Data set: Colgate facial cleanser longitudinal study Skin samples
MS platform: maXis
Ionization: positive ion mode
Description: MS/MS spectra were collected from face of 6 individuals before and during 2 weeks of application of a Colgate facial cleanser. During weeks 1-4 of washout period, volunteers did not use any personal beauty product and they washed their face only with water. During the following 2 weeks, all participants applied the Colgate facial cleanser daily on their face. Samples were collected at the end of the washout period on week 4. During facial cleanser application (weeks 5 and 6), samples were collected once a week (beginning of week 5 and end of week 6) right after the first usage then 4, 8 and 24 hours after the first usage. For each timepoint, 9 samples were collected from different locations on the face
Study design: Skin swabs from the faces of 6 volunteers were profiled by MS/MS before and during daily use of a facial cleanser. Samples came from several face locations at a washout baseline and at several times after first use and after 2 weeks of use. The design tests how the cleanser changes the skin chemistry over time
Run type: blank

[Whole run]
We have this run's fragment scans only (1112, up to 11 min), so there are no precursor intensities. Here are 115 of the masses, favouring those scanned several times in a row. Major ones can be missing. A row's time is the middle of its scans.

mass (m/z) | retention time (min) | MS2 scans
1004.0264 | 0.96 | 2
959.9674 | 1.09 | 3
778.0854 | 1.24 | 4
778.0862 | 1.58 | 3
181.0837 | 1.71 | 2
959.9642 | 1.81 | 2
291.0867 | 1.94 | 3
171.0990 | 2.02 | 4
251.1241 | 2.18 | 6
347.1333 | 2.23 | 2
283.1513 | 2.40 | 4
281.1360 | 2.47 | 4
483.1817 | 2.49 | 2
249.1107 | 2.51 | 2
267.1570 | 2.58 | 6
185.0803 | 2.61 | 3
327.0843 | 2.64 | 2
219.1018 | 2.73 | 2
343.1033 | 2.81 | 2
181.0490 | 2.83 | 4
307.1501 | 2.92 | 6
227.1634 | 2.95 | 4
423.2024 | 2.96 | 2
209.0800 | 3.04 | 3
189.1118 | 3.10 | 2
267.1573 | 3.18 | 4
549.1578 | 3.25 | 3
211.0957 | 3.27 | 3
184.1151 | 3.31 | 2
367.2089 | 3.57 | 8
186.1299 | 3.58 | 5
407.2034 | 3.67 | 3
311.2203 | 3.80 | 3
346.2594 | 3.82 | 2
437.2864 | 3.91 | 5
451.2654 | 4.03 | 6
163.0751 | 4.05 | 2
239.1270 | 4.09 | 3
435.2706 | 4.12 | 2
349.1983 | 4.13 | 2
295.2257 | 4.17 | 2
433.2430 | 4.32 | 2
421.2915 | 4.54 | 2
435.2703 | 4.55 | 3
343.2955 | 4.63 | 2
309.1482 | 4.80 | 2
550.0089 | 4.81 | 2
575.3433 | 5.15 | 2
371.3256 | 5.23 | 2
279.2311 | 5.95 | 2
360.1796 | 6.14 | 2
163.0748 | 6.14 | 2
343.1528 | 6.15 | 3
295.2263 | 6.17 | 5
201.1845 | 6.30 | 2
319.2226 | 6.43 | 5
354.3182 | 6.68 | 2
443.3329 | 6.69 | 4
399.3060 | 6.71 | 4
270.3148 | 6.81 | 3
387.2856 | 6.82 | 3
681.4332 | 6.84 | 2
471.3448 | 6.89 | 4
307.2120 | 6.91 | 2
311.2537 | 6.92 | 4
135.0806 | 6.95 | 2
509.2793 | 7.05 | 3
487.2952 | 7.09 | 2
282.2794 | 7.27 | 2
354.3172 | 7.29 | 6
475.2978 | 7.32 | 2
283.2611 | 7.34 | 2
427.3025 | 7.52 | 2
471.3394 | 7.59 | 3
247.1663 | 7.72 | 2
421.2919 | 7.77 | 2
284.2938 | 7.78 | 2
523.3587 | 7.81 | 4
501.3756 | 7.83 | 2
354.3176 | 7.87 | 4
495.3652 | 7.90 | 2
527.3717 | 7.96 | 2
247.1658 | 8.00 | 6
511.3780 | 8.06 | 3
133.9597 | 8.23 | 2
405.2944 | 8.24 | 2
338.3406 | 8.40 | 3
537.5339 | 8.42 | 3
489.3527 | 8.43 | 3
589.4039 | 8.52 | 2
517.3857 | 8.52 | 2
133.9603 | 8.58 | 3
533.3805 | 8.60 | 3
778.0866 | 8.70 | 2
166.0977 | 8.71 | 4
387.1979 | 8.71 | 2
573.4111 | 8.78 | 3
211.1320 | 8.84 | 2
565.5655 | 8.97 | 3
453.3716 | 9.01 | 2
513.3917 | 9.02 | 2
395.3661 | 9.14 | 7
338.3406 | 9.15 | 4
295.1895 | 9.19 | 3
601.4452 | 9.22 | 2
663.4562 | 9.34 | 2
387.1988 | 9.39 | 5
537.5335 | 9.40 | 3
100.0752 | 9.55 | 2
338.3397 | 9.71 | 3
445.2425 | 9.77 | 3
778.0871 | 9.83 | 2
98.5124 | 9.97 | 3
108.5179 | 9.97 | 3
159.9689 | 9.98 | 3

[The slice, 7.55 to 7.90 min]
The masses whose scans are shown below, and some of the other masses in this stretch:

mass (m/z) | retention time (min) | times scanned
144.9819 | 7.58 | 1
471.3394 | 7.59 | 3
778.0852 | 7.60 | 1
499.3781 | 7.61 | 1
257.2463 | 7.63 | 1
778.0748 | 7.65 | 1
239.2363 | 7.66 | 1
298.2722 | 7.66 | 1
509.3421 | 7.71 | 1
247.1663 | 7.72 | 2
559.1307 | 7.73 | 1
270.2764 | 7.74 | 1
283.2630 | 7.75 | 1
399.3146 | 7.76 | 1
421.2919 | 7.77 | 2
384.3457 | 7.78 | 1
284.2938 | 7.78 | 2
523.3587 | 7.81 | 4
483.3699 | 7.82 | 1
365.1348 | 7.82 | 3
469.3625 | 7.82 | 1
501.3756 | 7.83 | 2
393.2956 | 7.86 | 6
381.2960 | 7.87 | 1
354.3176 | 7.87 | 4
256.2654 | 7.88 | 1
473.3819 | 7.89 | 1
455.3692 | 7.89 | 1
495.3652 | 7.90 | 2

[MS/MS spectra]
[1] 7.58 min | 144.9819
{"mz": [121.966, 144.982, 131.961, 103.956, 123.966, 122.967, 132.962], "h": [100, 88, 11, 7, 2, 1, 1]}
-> Reads as inorganic or metal-containing ion.

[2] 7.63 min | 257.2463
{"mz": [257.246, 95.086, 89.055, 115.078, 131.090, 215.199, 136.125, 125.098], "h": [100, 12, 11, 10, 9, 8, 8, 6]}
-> C16H33O2+; most likely C16H32O2 as [M+H]+. No structure assigned.

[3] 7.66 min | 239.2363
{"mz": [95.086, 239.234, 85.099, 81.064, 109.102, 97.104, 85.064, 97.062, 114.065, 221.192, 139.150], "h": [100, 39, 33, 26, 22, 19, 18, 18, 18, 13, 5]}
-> Best ion formula, uncertain: C16H31O+.
Fragment ions: 239.234 C16H31O+ (precursor); 109.102 C8H13+; 95.086 C7H11+; 85.064 C5H9O+
Ranked candidates for C16H30O [M+H]+: Hexadec-8-en-2-one, CCCCCCCC=CCCCCCC(C)=O, p=0.16; Hexadec-10-en-2-one, CCCCCC=CCCCCCCCC(C)=O, p=0.12; 14-Methylpentadec-10-en-2-one, CC(=O)CCCCCCCC=CCCC(C)C, p=0.08; 14-Methylpentadec-8-en-2-one, CC(=O)CCCCCC=CCCCCC(C)C, p=0.05; 2-hexyldec-2-enal, CCCCCCCC=C(C=O)CCCCCC, p=0.04; other, p=0.55

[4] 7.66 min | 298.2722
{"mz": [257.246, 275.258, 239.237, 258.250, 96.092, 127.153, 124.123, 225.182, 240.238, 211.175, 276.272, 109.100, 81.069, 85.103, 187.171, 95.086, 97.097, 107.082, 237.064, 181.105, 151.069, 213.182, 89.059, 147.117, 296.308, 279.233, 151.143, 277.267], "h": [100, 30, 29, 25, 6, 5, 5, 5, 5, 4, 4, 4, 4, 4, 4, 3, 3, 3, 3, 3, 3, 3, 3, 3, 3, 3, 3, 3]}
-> Composition C18H36NO2+; not identified further. A better scan would help confirm this.
Fragment ions: 257.246 C16H33O2+ (C2H3N lost); 239.237 C16H31O+ (C2H5NO lost); 109.100 C8H13+

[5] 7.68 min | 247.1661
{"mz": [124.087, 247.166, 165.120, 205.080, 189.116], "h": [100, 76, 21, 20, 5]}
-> Composition C12H19N6+; not identified further. A better scan would help confirm this.
Fragment ions: 247.166 C12H19N6+ (precursor); 124.087 C6H10N3+

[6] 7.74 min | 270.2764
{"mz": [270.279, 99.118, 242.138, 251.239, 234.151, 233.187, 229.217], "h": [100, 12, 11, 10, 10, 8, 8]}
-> Best ion formula, uncertain: C17H36NO+. A better scan would help confirm this.

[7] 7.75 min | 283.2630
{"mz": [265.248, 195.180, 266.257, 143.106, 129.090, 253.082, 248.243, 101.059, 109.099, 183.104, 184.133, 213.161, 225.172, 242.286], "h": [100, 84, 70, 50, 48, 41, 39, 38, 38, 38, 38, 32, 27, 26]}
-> Best ion formula, uncertain: C18H35O2+. Much of the strong signal is not assigned to this ion.

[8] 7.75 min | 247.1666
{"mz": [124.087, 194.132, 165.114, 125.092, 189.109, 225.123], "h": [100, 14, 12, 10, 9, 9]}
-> Possibly a dimer of the ion at 124.087. No formula scored well. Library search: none.

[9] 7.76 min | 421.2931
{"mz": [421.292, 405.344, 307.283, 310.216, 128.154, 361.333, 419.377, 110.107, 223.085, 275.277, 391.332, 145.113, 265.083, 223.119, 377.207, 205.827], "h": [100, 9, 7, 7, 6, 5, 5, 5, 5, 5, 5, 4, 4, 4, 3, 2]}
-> Best ion formula, uncertain: C23H42NaO5+. Another ion of the same compound would help confirm this.

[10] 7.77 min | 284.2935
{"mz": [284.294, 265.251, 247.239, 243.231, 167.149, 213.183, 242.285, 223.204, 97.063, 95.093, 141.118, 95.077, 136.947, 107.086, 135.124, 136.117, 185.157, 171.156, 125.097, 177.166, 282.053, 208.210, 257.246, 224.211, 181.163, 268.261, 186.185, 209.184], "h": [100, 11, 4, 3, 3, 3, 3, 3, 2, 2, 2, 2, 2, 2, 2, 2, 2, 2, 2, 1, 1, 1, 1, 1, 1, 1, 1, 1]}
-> Best ion formula, uncertain: C18H38NO+.

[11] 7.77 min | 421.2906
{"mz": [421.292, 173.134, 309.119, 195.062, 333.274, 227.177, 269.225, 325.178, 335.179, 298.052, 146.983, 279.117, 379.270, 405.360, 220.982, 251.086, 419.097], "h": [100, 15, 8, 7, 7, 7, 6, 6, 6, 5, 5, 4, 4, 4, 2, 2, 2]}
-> Composition C23H42NaO5+; not identified further. Another ion of the same compound would help confirm this.

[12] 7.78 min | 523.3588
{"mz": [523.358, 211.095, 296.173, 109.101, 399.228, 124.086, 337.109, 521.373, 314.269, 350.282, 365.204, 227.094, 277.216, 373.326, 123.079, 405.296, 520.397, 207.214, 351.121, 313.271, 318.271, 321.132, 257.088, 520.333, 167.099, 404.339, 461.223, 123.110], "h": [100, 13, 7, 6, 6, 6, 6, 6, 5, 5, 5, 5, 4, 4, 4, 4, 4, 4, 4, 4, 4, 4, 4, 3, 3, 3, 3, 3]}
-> Composition C28H52NaO7+; not identified further. A better scan would help confirm this.

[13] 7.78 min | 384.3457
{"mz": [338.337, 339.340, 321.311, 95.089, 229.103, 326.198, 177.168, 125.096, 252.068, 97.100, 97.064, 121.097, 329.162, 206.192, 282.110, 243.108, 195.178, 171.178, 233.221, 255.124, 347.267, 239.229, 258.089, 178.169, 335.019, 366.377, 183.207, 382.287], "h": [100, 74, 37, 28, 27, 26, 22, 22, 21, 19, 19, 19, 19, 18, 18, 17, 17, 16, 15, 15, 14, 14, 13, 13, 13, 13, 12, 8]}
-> Best ion formula, uncertain: C23H46NO3+. Much of the strong signal is not assigned to this ion.

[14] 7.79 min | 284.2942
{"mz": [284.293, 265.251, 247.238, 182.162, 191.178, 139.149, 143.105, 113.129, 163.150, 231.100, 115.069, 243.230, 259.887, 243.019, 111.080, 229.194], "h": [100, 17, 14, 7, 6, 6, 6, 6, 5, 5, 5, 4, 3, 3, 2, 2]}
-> Best ion formula, uncertain: C18H38NO+.

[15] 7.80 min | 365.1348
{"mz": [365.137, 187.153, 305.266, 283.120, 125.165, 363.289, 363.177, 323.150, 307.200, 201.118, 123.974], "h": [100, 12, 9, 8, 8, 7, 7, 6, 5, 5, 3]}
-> Best ion formula, uncertain: C20H22NaO5+. A better scan would help confirm this.

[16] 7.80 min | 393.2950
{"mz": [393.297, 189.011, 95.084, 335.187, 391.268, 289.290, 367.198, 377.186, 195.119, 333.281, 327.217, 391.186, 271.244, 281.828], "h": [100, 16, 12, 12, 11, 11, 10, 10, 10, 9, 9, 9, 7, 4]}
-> Best ion formula, uncertain: C22H42NaO4+. Another ion of the same compound would help confirm this.

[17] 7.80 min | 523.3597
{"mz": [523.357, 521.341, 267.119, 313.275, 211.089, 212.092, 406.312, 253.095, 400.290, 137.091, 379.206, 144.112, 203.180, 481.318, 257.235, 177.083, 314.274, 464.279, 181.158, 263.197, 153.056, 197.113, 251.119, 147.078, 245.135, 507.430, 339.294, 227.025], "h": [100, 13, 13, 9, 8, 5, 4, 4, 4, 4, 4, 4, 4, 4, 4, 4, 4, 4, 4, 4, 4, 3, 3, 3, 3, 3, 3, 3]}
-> Composition C28H52NaO7+; not identified further. A better scan would help confirm this.

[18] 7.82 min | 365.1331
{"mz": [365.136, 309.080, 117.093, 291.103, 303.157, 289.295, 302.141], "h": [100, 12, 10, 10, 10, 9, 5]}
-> Best ion formula, uncertain: C20H22NaO5+. A better scan would help confirm this.

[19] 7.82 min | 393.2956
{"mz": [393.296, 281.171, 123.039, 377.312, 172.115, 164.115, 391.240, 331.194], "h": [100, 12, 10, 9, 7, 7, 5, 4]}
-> Best ion formula, uncertain: C24H41O4+. A better scan would help confirm this.

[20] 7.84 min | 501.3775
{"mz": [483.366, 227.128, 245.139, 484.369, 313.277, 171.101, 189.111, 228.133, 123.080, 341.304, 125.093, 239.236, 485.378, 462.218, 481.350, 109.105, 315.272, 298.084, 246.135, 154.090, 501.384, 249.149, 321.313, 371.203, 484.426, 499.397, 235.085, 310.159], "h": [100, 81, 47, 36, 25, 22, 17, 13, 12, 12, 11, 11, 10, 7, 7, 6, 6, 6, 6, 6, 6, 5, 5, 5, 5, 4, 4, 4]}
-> Best ion formula, uncertain: C28H53O7+.
Fragment ions: 483.366 C28H51O6+ (H2O lost); 341.304 C21H41O3+; 321.313 C22H41O+; 249.149 C15H21O3+; 245.139 C12H21O5+; 239.236 C16H31O+; 227.128 C12H19O4+; 189.111 C9H17O4+; 171.101 C9H15O3+; 123.080 C8H11O+

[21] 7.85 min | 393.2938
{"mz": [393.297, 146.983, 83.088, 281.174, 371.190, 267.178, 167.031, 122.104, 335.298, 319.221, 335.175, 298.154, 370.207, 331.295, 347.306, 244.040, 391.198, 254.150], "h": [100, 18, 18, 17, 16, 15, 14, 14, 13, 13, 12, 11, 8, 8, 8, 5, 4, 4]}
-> Best ion formula, uncertain: C22H42NaO4+. Another ion of the same compound would help confirm this.

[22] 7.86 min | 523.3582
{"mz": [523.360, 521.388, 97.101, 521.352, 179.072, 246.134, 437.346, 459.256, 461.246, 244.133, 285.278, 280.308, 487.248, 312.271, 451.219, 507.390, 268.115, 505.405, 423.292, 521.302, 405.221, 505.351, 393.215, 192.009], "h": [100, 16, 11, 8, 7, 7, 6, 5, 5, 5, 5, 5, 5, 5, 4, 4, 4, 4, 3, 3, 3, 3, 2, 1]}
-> Composition C28H52NaO7+; not identified further. A better scan would help confirm this.

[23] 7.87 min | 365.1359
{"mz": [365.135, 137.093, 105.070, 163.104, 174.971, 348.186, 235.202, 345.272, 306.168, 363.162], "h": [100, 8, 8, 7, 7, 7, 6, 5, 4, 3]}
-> Best ion formula, uncertain: C20H22NaO5+.

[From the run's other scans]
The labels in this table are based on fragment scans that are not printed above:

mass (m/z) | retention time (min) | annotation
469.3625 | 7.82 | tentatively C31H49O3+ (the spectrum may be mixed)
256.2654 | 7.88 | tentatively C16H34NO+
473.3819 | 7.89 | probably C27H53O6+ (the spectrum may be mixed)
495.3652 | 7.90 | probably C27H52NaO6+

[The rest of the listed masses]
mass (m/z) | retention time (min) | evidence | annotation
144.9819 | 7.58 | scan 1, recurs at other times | probably an inorganic or metal-containing ion (perhaps background, or a peak's tail)
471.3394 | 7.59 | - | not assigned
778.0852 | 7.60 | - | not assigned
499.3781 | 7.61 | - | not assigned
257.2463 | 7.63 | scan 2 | probably C16H32O2 [M+H]+
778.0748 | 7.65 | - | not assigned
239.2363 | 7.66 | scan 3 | tentatively C16H31O+
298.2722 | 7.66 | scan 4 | probably C18H36NO2+
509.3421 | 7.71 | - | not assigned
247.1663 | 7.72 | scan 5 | probably C12H19N6+
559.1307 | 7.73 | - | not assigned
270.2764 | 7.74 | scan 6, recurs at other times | tentatively C17H36NO+ (perhaps background, or a peak's tail)
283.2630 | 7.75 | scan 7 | tentatively C18H35O2+ (the spectrum may be mixed)
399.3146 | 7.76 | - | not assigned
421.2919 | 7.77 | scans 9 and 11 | tentatively C23H42NaO5+
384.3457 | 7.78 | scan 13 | tentatively C23H46NO3+ (the spectrum may be mixed)
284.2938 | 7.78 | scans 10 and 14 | tentatively C18H38NO+
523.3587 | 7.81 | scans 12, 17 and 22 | probably C28H52NaO7+
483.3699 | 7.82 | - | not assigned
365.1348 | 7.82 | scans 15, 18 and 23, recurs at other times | tentatively C20H22NaO5+ (perhaps background, or a peak's tail)
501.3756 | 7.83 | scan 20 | tentatively C28H53O7+
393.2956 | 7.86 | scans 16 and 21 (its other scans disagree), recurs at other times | tentatively C22H42NaO4+ (perhaps background, or a peak's tail)
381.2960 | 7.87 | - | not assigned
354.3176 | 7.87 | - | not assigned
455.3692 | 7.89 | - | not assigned